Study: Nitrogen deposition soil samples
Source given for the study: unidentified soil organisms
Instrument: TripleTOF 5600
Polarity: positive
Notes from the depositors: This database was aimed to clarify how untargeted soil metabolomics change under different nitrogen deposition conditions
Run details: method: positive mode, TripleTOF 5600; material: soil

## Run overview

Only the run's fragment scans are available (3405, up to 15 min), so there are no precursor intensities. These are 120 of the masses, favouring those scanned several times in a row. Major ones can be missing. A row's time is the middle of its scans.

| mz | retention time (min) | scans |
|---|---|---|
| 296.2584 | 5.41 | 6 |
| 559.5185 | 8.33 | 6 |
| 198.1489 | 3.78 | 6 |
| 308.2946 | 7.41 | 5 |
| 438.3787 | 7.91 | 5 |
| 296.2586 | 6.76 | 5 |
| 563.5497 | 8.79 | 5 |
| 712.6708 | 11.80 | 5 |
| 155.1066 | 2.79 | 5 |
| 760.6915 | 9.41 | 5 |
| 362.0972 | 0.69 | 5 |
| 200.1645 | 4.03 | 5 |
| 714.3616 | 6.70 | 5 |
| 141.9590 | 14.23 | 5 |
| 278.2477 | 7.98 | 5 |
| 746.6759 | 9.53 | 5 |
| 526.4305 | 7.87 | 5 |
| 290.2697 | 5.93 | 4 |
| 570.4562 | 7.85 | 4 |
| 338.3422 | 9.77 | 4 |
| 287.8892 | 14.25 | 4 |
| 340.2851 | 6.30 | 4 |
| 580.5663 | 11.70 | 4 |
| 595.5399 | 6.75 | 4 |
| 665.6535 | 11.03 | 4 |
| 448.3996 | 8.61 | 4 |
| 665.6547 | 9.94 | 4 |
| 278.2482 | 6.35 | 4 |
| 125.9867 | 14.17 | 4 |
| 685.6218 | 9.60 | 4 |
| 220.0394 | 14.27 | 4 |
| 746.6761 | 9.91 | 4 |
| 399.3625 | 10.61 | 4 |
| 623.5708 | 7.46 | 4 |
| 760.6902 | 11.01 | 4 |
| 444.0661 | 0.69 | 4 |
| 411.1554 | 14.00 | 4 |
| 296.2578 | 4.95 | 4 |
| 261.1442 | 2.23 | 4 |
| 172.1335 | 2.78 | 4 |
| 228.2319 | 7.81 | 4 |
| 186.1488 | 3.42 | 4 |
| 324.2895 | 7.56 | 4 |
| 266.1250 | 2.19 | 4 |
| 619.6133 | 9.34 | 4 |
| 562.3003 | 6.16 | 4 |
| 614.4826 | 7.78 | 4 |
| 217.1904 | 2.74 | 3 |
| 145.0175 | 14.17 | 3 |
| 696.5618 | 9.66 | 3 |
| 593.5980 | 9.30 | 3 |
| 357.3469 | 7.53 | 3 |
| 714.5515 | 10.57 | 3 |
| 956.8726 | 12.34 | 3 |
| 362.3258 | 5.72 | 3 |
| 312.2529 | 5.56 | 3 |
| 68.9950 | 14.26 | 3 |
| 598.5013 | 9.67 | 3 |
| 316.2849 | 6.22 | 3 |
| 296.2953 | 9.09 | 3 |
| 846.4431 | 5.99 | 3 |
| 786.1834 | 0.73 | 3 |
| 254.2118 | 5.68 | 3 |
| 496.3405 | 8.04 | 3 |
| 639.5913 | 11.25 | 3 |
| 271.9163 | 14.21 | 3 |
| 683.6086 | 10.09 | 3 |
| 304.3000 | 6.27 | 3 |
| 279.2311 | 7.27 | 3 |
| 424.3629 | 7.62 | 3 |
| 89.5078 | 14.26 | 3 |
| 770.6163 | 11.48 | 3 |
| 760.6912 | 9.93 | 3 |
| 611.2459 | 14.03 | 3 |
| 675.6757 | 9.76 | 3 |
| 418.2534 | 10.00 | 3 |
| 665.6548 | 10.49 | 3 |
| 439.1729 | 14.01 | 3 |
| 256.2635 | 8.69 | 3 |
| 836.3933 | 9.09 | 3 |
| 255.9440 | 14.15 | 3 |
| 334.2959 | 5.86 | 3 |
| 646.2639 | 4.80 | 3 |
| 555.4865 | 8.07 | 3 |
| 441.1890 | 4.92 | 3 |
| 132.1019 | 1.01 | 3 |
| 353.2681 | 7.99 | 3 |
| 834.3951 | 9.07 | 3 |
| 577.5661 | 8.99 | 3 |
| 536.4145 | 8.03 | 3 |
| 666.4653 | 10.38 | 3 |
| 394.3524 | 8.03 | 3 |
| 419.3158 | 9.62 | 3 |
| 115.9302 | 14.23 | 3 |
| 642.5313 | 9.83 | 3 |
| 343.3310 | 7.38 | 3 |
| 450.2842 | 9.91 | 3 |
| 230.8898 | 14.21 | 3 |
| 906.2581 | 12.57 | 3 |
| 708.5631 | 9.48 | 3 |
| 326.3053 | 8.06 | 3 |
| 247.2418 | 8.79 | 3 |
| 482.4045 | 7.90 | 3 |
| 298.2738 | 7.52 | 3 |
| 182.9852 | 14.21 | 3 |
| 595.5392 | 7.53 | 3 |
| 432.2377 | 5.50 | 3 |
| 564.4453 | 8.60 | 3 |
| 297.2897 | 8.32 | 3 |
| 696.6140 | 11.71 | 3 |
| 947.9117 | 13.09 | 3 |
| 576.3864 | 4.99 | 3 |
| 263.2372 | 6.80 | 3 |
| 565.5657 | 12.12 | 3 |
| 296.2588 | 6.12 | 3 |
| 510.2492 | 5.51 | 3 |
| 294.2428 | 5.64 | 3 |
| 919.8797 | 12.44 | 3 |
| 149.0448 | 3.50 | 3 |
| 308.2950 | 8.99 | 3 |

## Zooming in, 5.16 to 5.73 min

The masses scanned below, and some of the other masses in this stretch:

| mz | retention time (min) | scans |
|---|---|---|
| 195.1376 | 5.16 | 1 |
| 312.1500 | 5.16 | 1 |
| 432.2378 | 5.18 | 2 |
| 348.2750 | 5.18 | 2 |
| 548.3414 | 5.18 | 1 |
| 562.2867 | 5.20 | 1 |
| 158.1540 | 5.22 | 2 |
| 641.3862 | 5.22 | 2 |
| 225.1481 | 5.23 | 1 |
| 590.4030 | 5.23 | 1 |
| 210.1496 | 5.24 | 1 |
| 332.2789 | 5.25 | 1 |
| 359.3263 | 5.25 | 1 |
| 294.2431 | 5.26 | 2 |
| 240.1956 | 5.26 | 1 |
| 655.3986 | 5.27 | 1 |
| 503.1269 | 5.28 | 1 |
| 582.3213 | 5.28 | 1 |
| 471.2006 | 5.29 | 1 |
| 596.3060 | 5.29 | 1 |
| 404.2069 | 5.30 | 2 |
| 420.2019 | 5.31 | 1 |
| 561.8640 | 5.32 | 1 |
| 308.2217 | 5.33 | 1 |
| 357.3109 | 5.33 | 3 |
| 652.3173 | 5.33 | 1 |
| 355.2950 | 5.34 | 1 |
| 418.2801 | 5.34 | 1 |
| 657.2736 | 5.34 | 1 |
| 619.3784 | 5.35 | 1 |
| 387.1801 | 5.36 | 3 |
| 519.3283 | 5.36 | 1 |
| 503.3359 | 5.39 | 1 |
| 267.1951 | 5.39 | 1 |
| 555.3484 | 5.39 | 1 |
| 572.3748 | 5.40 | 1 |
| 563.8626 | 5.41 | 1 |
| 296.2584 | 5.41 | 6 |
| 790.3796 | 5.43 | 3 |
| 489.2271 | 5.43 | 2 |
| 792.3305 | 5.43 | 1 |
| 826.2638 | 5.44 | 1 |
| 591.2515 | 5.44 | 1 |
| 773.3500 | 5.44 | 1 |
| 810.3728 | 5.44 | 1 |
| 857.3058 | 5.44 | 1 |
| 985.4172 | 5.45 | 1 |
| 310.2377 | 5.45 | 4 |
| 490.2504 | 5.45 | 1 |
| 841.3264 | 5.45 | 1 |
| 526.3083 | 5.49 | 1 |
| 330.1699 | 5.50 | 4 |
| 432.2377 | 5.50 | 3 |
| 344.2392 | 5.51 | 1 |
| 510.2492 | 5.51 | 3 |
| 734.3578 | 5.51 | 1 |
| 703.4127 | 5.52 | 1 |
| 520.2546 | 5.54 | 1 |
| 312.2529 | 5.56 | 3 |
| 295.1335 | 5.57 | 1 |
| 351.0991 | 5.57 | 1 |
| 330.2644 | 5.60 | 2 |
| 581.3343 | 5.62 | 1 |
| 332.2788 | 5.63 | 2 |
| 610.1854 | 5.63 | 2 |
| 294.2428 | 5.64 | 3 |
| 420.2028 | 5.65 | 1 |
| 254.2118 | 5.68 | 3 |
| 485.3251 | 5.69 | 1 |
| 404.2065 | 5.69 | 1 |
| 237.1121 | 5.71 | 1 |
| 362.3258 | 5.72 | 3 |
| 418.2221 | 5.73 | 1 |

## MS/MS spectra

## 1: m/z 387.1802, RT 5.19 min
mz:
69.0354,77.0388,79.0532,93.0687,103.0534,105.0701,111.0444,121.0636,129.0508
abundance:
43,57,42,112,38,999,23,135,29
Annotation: C22H27O6+; most likely C22H26O6 as [M+H]+. No structure assigned.
Peaks: 121.0636 C8H9O+; 105.0701 C8H9+; 93.0687 C7H9+; 79.0532 C6H7+; 77.0388 C6H5+
Candidates for C22H26O6 [M+H]+, with the chance of each: Cc1ccc(C2OC3COC(c4ccc(C)cc4)OC3C(C(O)CO)O2)cc1, p=0.51; Cc1ccc(C2OCC(C3OC(c4ccc(C)cc4)OC3C(O)CO)O2)cc1, p=0.05; Cc1ccc(C2OCC(C(O)C(O)C3COC(c4ccc(C)cc4)O3)O2)cc1, p=0.04; not listed, p=0.40

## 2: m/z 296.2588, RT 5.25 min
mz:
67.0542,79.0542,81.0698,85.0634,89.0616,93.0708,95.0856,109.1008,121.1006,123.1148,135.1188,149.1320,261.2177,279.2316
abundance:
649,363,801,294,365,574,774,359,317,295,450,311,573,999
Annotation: The ion is C18H34NO2+.
Peaks: 279.2316 C18H31O2+ (loss of NH3); 149.1320 C11H17+; 121.1006 C9H13+; 109.1008 C8H13+; 95.0856 C7H11+; 93.0708 C7H9+; 85.0634 C5H9O+; 81.0698 C6H9+; 79.0542 C6H7+; 67.0542 C5H7+

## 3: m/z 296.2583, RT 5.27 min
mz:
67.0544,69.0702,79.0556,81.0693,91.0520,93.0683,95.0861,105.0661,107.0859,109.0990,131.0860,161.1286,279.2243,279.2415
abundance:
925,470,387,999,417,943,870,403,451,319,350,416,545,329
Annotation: The ion is C18H34NO2+.
Peaks: 131.0860 C10H11+; 107.0859 C8H11+; 95.0861 C7H11+; 93.0683 C7H9+; 81.0693 C6H9+; 79.0556 C6H7+; 69.0702 C5H9+; 67.0544 C5H7+

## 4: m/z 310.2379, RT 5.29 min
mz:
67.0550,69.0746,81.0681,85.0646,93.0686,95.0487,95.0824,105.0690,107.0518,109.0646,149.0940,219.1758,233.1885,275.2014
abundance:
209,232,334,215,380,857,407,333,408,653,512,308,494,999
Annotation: Tentative composition C18H32NO3+.
Peaks: 275.2014 C18H27O2+ (loss of H2O + NH3); 233.1885 C16H25O+ (loss of C2H7NO2); 219.1758 C15H23O+ (loss of C3H9NO2); 109.0646 C7H9O+; 105.0690 C8H9+; 95.0487 C6H7O+; 93.0686 C7H9+; 85.0646 C5H9O+; 67.0550 C5H7+

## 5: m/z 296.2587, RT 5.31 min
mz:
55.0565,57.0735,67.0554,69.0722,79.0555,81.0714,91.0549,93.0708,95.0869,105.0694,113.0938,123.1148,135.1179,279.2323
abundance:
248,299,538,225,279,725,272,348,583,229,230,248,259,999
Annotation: The ion is C18H34NO2+.
Peaks: 279.2323 C18H31O2+ (loss of NH3); 135.1179 C10H15+; 105.0694 C8H9+; 95.0869 C7H11+; 93.0708 C7H9+; 91.0549 C7H7+; 79.0555 C6H7+; 67.0554 C5H7+

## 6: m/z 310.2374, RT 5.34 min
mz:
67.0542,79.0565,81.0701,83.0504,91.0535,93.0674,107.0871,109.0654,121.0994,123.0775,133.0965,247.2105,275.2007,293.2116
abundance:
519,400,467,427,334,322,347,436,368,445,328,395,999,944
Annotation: The ion is C18H32NO3+.
Peaks: 293.2116 C18H29O3+ (loss of NH3); 275.2007 C18H27O2+ (loss of H2O + NH3); 109.0654 C7H9O+; 91.0535 C7H7+; 83.0504 C5H7O+; 81.0701 C6H9+; 67.0542 C5H7+

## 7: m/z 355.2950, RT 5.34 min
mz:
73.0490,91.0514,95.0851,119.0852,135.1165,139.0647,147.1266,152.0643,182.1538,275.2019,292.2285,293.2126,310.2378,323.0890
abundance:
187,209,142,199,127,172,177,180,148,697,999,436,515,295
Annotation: Tentative composition C20H39N2O3+.
Peaks: 310.2378 C18H32NO3+ (loss of C2H7N); 292.2285 C18H30NO2+; 182.1538 C11H20NO+; 135.1165 C10H15+; 119.0852 C9H11+; 95.0851 C7H11+; 91.0514 C2H7N2O2+
Candidates for C20H38N2O3 [M+H]+, with the chance of each: CN(C)CCCN1CCC2(CCC(CCCO)(CCC(=O)O)CC2)C1 (in silico), p=0.21; not listed, p=0.79

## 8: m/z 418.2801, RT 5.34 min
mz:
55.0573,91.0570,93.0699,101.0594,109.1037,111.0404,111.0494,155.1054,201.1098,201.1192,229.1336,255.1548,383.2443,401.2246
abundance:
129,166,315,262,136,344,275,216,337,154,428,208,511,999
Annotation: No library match. No confident formula. Mass differences fit H2O + NH3 to 383.2443. By mass alone: 93.0699 C7H9+.

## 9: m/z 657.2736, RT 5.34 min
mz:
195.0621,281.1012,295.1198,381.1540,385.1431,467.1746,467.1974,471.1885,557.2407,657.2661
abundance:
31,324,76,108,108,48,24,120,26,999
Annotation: C29H46NaO15+; most likely C29H46O15 as [M+Na]+. No structure assigned. Class: Carboxylic acids and derivatives.
Peaks: 657.2661 C29H46NaO15+ (precursor); 471.1885 C22H31O11+; 467.1974 C16H35O15+; 385.1431 C16H26NaO9+; 295.1198 C15H19O6+; 195.0621 C8H12NaO4+
Candidates for C29H46O15 [M+Na]+, with the chance of each: COC(=O)CC(C)OC(=O)CC(C)OC(=O)CC(C)OC(=O)CC(C)OC(=O)CC(C)OC(=O)CC(C)OC(=O)CC(C)O (in silico), p=0.18; not listed, p=0.82

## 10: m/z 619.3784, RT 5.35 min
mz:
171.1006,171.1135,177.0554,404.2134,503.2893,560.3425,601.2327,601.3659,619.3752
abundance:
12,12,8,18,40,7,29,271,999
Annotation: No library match. Candidate ion formulas, none certain: C30H55N2O11+, score 0.18. Mass differences fit H2O to 601.3659.

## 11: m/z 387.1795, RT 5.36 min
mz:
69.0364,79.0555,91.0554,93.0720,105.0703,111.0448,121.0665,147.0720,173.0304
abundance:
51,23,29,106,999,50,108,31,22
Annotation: C22H27O6+; most likely C22H26O6 as [M+H]+. No structure assigned.
Peaks: 111.0448 C6H7O2+; 105.0703 C8H9+
Candidates for C22H26O6 [M+H]+, with the chance of each: Cc1ccc(C2OC3COC(c4ccc(C)cc4)OC3C(C(O)CO)O2)cc1, p=0.51; Cc1ccc(C2OCC(C3OC(c4ccc(C)cc4)OC3C(O)CO)O2)cc1, p=0.05; Cc1ccc(C2OCC(C(O)C(O)C3COC(c4ccc(C)cc4)O3)O2)cc1, p=0.04; not listed, p=0.40

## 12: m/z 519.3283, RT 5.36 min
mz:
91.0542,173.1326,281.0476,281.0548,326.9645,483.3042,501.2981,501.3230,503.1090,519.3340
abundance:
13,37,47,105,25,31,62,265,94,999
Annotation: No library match. No confident formula. Mass differences fit 2 H2O to 483.3042. By mass alone: 173.1326 C13H17+, 91.0542 C7H7+.

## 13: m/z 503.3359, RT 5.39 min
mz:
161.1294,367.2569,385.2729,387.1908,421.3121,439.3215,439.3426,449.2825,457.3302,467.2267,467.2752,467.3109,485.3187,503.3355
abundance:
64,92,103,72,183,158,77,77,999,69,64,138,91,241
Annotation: Tentative composition C30H47O6+.
Peaks: 503.3355 C30H47O6+ (precursor); 467.3109 C30H43O4+ (loss of 2 H2O); 457.3302 C29H45O4+ (loss of CH2O2); 439.3215 C29H43O3+ (loss of CH2O2 + H2O); 421.3121 C29H41O2+; 385.2729 C25H37O3+

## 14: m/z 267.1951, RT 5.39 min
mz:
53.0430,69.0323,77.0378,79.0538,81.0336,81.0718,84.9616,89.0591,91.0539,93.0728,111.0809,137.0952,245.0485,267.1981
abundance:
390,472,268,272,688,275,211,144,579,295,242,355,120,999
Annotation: Tentative composition C16H27O3+.
Peaks: 267.1981 C16H27O3+ (precursor); 137.0952 C9H13O+; 111.0809 C7H11O+; 91.0539 C7H7+; 81.0336 C5H5O+; 79.0538 C6H7+; 77.0378 C6H5+; 69.0323 C4H5O+
Candidates for C16H26O3 [M+H]+, with the chance of each: 1-[5-(methoxymethyl)furan-2-yl]decan-1-one, CCCCCCCCCC(=O)c1ccc(COC)o1, p=0.13; CC1(C)CC(OCC23CCCCC2O3)C2OC2(C)C1, p=0.04; not listed, p=0.83

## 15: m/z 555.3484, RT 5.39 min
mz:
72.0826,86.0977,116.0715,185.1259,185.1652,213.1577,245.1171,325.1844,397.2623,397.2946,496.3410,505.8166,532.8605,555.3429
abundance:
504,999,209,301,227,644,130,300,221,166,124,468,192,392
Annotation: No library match. No confident formula. By mass alone: 116.0715 C5H10NO2+, 86.0977 C5H12N+.

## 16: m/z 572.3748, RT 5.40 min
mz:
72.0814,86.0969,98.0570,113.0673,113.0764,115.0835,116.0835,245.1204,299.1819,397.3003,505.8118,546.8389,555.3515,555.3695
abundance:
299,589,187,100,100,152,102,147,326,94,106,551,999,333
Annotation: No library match. No confident formula. Mass differences fit NH3 to 555.3515. By mass alone: 86.0969 C5H12N+, 72.0814 C4H10N+.

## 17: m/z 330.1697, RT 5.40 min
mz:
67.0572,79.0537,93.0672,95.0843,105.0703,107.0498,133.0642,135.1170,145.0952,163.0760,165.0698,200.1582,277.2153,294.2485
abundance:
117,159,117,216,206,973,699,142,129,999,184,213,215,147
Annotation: [M+NH4]+ of C19H20O4; probably c1cc(OCC2CO2)ccc1Cc1ccc(OCC2CO2)cc1 or a near isomer.
Peaks: 165.0698 C13H9+; 163.0760 C10H11O2+; 135.1170 C10H15+; 133.0642 C9H9O+; 107.0498 C7H7O+; 105.0703 C8H9+; 95.0843 C7H11+; 79.0537 C6H7+
Candidates for C19H20O4 [M+NH4]+, with the chance of each: c1cc(OCC2CO2)ccc1Cc1ccc(OCC2CO2)cc1, p=0.42; c1ccc(OCC2CO2)c(Cc2ccccc2OCC2CO2)c1, p=0.04; not listed, p=0.54

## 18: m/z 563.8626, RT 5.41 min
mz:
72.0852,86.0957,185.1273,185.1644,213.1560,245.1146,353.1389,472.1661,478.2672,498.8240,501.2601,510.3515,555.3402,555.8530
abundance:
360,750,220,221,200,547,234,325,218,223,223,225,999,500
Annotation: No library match. No confident formula. By mass alone: 86.0957 C5H12N+.

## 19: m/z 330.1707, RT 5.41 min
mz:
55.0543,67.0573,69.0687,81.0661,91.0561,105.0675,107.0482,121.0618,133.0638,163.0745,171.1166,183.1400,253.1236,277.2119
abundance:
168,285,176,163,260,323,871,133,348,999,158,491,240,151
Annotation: Tentatively c1cc(OCC2CO2)ccc1Cc1ccc(OCC2CO2)cc1 or a related isomer (C19H20O4, [M+NH4]+). This scan alone may not settle the call.
Peaks: 253.1236 C17H17O2+ (loss of C2H7NO2); 171.1166 C13H15+; 163.0745 C10H11O2+; 133.0638 C9H9O+; 107.0482 C7H7O+; 69.0687 C5H9+; 55.0543 C4H7+
Candidates for C19H20O4 [M+NH4]+, with the chance of each: c1cc(OCC2CO2)ccc1Cc1ccc(OCC2CO2)cc1, p=0.15; not listed, p=0.85

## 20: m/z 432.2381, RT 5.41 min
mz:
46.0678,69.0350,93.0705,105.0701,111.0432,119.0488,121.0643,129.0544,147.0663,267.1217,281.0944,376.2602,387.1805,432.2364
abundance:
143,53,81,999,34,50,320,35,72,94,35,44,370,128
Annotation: Tentative composition C24H34NO6+.
Peaks: 432.2364 C24H34NO6+ (precursor); 387.1805 C22H27O6+ (loss of C2H7N); 267.1217 C14H19O5+; 147.0663 C6H11O4+; 121.0643 C8H9O+; 119.0488 C8H7O+; 105.0701 C8H9+; 93.0705 C7H9+

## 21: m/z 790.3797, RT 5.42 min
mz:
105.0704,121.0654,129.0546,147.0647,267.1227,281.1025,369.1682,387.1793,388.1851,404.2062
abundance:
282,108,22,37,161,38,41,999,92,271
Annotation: This mass peaks at the same time as that of scan 1, and the two masses fit one molecule, C22H26O6, as [M+H]+ there and [2M+NH4]+ here. So this ion is probably C44H56NO12+.
Peaks: 404.2062 C22H30NO6+; 387.1793 C22H27O6+; 369.1682 C22H25O5+; 267.1227 C14H19O5+; 121.0654 C8H9O+; 105.0704 C8H9+

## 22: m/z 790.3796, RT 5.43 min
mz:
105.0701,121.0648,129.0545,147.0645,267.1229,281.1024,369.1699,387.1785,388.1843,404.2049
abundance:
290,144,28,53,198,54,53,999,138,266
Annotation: This mass peaks at the same time as that of scan 1, and together they fit one molecule, C22H26O6, as [M+H]+ there and [2M+NH4]+ here. So this ion is probably C44H56NO12+.
Peaks: 404.2049 C22H30NO6+; 387.1785 C22H27O6+; 369.1699 C22H25O5+; 281.1024 C14H17O6+; 267.1229 C14H19O5+; 147.0645 C6H11O4+; 121.0648 C8H9O+; 105.0701 C8H9+

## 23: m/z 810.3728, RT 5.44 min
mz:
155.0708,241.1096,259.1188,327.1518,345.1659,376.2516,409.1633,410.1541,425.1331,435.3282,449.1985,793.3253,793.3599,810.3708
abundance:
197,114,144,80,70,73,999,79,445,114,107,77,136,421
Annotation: Tentatively CC(O)CC(=O)OC(C)CC(=O)OC(C)CC(=O)OC(C)CC(=O)OC(C)CC(=O)OC(C)CC(=O)OC(C)CC(=O)OC(C)CC(=O)OC(C)CC(=O)O (C36H56O19, [M+NH4]+). This scan alone may not settle the call.
Peaks: 810.3708 C36H60NO19+ (precursor); 449.1985 C20H33O11+; 409.1633 C24H25O6+; 376.2516 C22H34NO4+; 345.1659 C27H21+; 259.1188 C12H19O6+; 155.0708 C8H11O3+
Candidates for C36H56O19 [M+NH4]+, with the chance of each: CC(O)CC(=O)OC(C)CC(=O)OC(C)CC(=O)OC(C)CC(=O)OC(C)CC(=O)OC(C)CC(=O)OC(C)CC(=O)OC(C)CC(=O)OC(C)CC(=O)O, p=0.69; not listed, p=0.31

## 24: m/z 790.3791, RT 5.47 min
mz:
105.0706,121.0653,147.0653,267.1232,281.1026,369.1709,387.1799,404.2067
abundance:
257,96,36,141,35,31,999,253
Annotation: This mass peaks at the same time as that of scan 1, and the two masses fit one molecule, C22H26O6, as [M+H]+ there and [2M+NH4]+ here. That would make the ion C44H56NO12+.
Peaks: 404.2067 C22H30NO6+; 387.1799 C22H27O6+; 267.1232 C14H19O5+; 121.0653 C8H9O+; 105.0706 C8H9+

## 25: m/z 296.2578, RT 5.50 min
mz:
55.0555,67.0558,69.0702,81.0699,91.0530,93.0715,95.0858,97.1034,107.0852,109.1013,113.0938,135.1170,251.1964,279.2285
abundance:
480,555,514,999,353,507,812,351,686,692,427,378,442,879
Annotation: The ion is C18H34NO2+.
Peaks: 135.1170 C10H15+; 109.1013 C8H13+; 107.0852 C8H11+; 95.0858 C7H11+; 91.0530 C7H7+; 81.0699 C6H9+; 69.0702 C5H9+; 55.0555 C4H7+

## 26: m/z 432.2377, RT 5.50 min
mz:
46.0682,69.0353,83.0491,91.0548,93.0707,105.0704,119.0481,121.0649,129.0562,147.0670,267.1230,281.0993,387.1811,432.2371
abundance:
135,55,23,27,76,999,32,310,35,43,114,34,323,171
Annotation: Tentative composition C24H34NO6+.
Peaks: 432.2371 C24H34NO6+ (precursor); 387.1811 C22H27O6+ (loss of C2H7N); 267.1230 C14H19O5+; 121.0649 C8H9O+; 105.0704 C8H9+; 93.0707 C7H9+

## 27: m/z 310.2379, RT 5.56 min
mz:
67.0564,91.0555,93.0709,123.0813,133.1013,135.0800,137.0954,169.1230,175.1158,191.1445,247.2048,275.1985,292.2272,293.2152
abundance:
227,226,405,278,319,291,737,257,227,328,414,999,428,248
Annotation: The ion is C18H32NO3+.
Peaks: 292.2272 C18H30NO2+ (loss of H2O); 275.1985 C18H27O2+ (loss of H2O + NH3); 247.2048 C17H27O+ (loss of CH5NO2); 191.1445 C13H19O+; 169.1230 C10H17O2+; 137.0954 C9H13O+; 135.0800 C9H11O+; 133.1013 C10H13+; 123.0813 C8H11O+; 93.0709 C7H9+; 91.0555 C7H7+

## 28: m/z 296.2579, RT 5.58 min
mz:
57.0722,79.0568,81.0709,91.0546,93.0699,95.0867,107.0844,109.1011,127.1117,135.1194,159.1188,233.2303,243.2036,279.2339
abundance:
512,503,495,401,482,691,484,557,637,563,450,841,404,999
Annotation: Tentative composition C18H34NO2+.
Peaks: 279.2339 C18H31O2+ (loss of NH3); 127.1117 C8H15O+; 109.1011 C8H13+; 107.0844 C8H11+; 95.0867 C7H11+; 93.0699 C7H9+; 91.0546 C7H7+; 81.0709 C6H9+

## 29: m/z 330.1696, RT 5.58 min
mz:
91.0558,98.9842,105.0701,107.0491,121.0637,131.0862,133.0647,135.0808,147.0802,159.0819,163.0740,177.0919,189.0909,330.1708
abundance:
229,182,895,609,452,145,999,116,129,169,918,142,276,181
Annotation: Tentatively c1cc(OCC2CO2)ccc1Cc1ccc(OCC2CO2)cc1 or a related isomer (C19H20O4, [M+NH4]+). Class: Benzene and substituted derivatives.
Peaks: 330.1708 C19H24NO4+ (precursor); 189.0909 C12H13O2+; 177.0919 C11H13O2+; 163.0740 C10H11O2+; 159.0819 C11H11O+; 147.0802 C10H11O+; 135.0808 C9H11O+; 133.0647 C9H9O+; 131.0862 C10H11+; 121.0637 C8H9O+; 107.0491 C7H7O+; 105.0701 C8H9+
Candidates for C19H20O4 [M+NH4]+, with the chance of each: c1cc(OCC2CO2)ccc1Cc1ccc(OCC2CO2)cc1, p=0.30; c1ccc(OCC2CO2)c(Cc2ccccc2OCC2CO2)c1, p=0.12; c1ccc(OCC2CO2)c(Cc2ccc(OCC3CO3)cc2)c1, p=0.07; not listed, p=0.51

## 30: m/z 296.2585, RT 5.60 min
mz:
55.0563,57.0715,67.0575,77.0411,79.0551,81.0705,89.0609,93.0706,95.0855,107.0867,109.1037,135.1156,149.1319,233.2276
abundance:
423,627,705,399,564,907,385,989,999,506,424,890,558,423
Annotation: The ion is C18H34NO2+.
Peaks: 233.2276 C17H29+ (loss of CH5NO2); 149.1319 C11H17+; 135.1156 C10H15+; 107.0867 C8H11+; 95.0855 C7H11+; 93.0706 C7H9+; 81.0705 C6H9+; 79.0551 C6H7+

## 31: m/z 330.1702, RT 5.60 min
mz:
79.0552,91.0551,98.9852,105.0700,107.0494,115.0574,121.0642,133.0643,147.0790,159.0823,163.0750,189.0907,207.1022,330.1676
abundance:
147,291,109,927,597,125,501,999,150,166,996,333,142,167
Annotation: Tentatively c1cc(OCC2CO2)ccc1Cc1ccc(OCC2CO2)cc1 or a related isomer (C19H20O4, [M+NH4]+). Class: Benzene and substituted derivatives.
Peaks: 330.1676 C19H24NO4+ (precursor); 207.1022 C12H15O3+; 189.0907 C12H13O2+; 163.0750 C10H11O2+; 147.0790 C10H11O+; 133.0643 C9H9O+; 121.0642 C8H9O+; 107.0494 C7H7O+; 105.0700 C8H9+; 91.0551 C7H7+; 79.0552 C6H7+
Candidates for C19H20O4 [M+NH4]+, with the chance of each: c1cc(OCC2CO2)ccc1Cc1ccc(OCC2CO2)cc1, p=0.30; c1ccc(OCC2CO2)c(Cc2ccccc2OCC2CO2)c1, p=0.12; c1ccc(OCC2CO2)c(Cc2ccc(OCC3CO3)cc2)c1, p=0.07; not listed, p=0.51

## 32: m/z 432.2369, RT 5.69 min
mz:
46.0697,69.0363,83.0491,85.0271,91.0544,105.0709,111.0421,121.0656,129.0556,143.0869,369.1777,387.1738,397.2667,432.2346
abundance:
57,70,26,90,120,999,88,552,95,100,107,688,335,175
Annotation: Tentative composition C24H34NO6+.
Peaks: 432.2346 C24H34NO6+ (precursor); 143.0869 C11H11+; 129.0556 C6H9O3+; 121.0656 C8H9O+; 105.0709 C8H9+; 91.0544 C7H7+; 85.0271 C4H5O2+

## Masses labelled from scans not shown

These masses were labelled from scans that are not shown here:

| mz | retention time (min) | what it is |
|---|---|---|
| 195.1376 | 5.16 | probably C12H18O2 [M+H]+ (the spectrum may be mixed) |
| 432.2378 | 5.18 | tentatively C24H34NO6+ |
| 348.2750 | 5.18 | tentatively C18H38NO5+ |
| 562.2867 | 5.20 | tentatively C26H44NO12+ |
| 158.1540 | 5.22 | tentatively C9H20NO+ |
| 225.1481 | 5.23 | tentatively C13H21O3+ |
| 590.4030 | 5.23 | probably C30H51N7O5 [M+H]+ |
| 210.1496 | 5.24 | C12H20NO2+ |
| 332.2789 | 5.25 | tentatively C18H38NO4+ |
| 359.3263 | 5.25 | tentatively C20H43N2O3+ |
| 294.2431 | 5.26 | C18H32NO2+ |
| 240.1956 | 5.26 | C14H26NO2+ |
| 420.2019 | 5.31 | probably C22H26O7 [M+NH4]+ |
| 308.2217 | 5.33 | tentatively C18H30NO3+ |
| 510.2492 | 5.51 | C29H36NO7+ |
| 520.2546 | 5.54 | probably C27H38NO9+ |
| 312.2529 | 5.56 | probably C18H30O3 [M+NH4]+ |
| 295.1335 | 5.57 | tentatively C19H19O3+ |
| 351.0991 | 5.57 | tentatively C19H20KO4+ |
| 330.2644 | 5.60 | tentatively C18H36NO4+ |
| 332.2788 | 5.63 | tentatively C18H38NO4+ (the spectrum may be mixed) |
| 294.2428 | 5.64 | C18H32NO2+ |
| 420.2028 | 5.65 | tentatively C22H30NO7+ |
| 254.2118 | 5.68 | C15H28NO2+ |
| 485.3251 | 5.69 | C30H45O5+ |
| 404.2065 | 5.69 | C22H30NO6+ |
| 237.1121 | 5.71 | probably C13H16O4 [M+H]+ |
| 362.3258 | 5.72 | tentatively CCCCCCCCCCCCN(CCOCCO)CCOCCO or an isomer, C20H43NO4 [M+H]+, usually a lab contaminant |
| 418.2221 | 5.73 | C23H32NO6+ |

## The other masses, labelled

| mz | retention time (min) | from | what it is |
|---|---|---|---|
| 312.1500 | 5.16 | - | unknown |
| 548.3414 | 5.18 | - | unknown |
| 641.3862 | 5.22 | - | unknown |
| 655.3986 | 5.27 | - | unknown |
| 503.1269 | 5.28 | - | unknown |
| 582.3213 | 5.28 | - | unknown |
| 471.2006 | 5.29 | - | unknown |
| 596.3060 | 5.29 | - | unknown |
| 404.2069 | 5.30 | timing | probably [M+NH4]+ of the molecule that gives 387.1801 (C22H26O6) |
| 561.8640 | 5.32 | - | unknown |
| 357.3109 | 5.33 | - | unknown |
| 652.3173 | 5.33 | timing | probably [M+NH4]+ of the molecule that gives 657.2736 (C29H46O15) |
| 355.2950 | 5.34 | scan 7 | tentatively C20H39N2O3+ |
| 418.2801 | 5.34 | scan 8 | unknown |
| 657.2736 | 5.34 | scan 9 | probably C29H46O15 [M+Na]+ |
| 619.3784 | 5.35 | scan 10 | unknown |
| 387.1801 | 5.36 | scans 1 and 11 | probably C22H26O6 [M+H]+ |
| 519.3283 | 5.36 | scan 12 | unknown |
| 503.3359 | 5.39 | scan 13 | tentatively C30H47O6+ |
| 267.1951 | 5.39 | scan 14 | tentatively C16H27O3+ |
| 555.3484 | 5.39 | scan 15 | unknown |
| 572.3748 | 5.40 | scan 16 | unknown |
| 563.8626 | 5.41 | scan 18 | unknown |
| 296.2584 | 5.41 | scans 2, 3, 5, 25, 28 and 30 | C18H34NO2+ |
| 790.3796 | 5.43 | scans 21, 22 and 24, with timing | probably [2M+NH4]+ of the molecule that gives 387.1801 (C22H26O6) |
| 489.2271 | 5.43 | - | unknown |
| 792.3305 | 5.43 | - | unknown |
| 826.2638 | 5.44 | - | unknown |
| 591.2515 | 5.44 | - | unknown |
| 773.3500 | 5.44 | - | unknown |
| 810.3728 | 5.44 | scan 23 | tentatively CC(O)CC(=O)OC(C)CC(=O)OC(C)CC(=O)OC(C)CC(=O)OC(C)CC(=O)OC(C)CC(=O)OC(C)CC(=O)OC(C)CC(=O)OC(C)CC(=O)O, C36H56O19 [M+NH4]+, usually a lab contaminant |
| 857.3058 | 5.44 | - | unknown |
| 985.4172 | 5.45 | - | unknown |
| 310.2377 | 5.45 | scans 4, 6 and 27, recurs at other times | tentatively C18H32NO3+ (perhaps background, or a peak's tail) |
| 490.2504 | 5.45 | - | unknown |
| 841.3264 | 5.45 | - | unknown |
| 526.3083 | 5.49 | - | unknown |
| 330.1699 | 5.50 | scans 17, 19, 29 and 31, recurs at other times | likely c1cc(OCC2CO2)ccc1Cc1ccc(OCC2CO2)cc1 or an isomer, C19H20O4 [M+NH4]+, usually a lab contaminant (perhaps background, or a peak's tail) |
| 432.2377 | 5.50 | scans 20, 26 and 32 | tentatively C24H34NO6+ |
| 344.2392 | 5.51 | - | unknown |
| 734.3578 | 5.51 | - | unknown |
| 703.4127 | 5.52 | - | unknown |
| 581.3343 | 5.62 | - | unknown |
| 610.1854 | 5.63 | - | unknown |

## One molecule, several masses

- At 5.34 min, 2 masses probably come from one molecule, C29H46O15: 657.2736 [M+Na]+ and 652.3173 [M+NH4]+.
- At 5.36 min, 3 masses probably come from one molecule, C22H26O6: 387.1801 [M+H]+, 404.2069 [M+NH4]+ and 790.3796 [2M+NH4]+.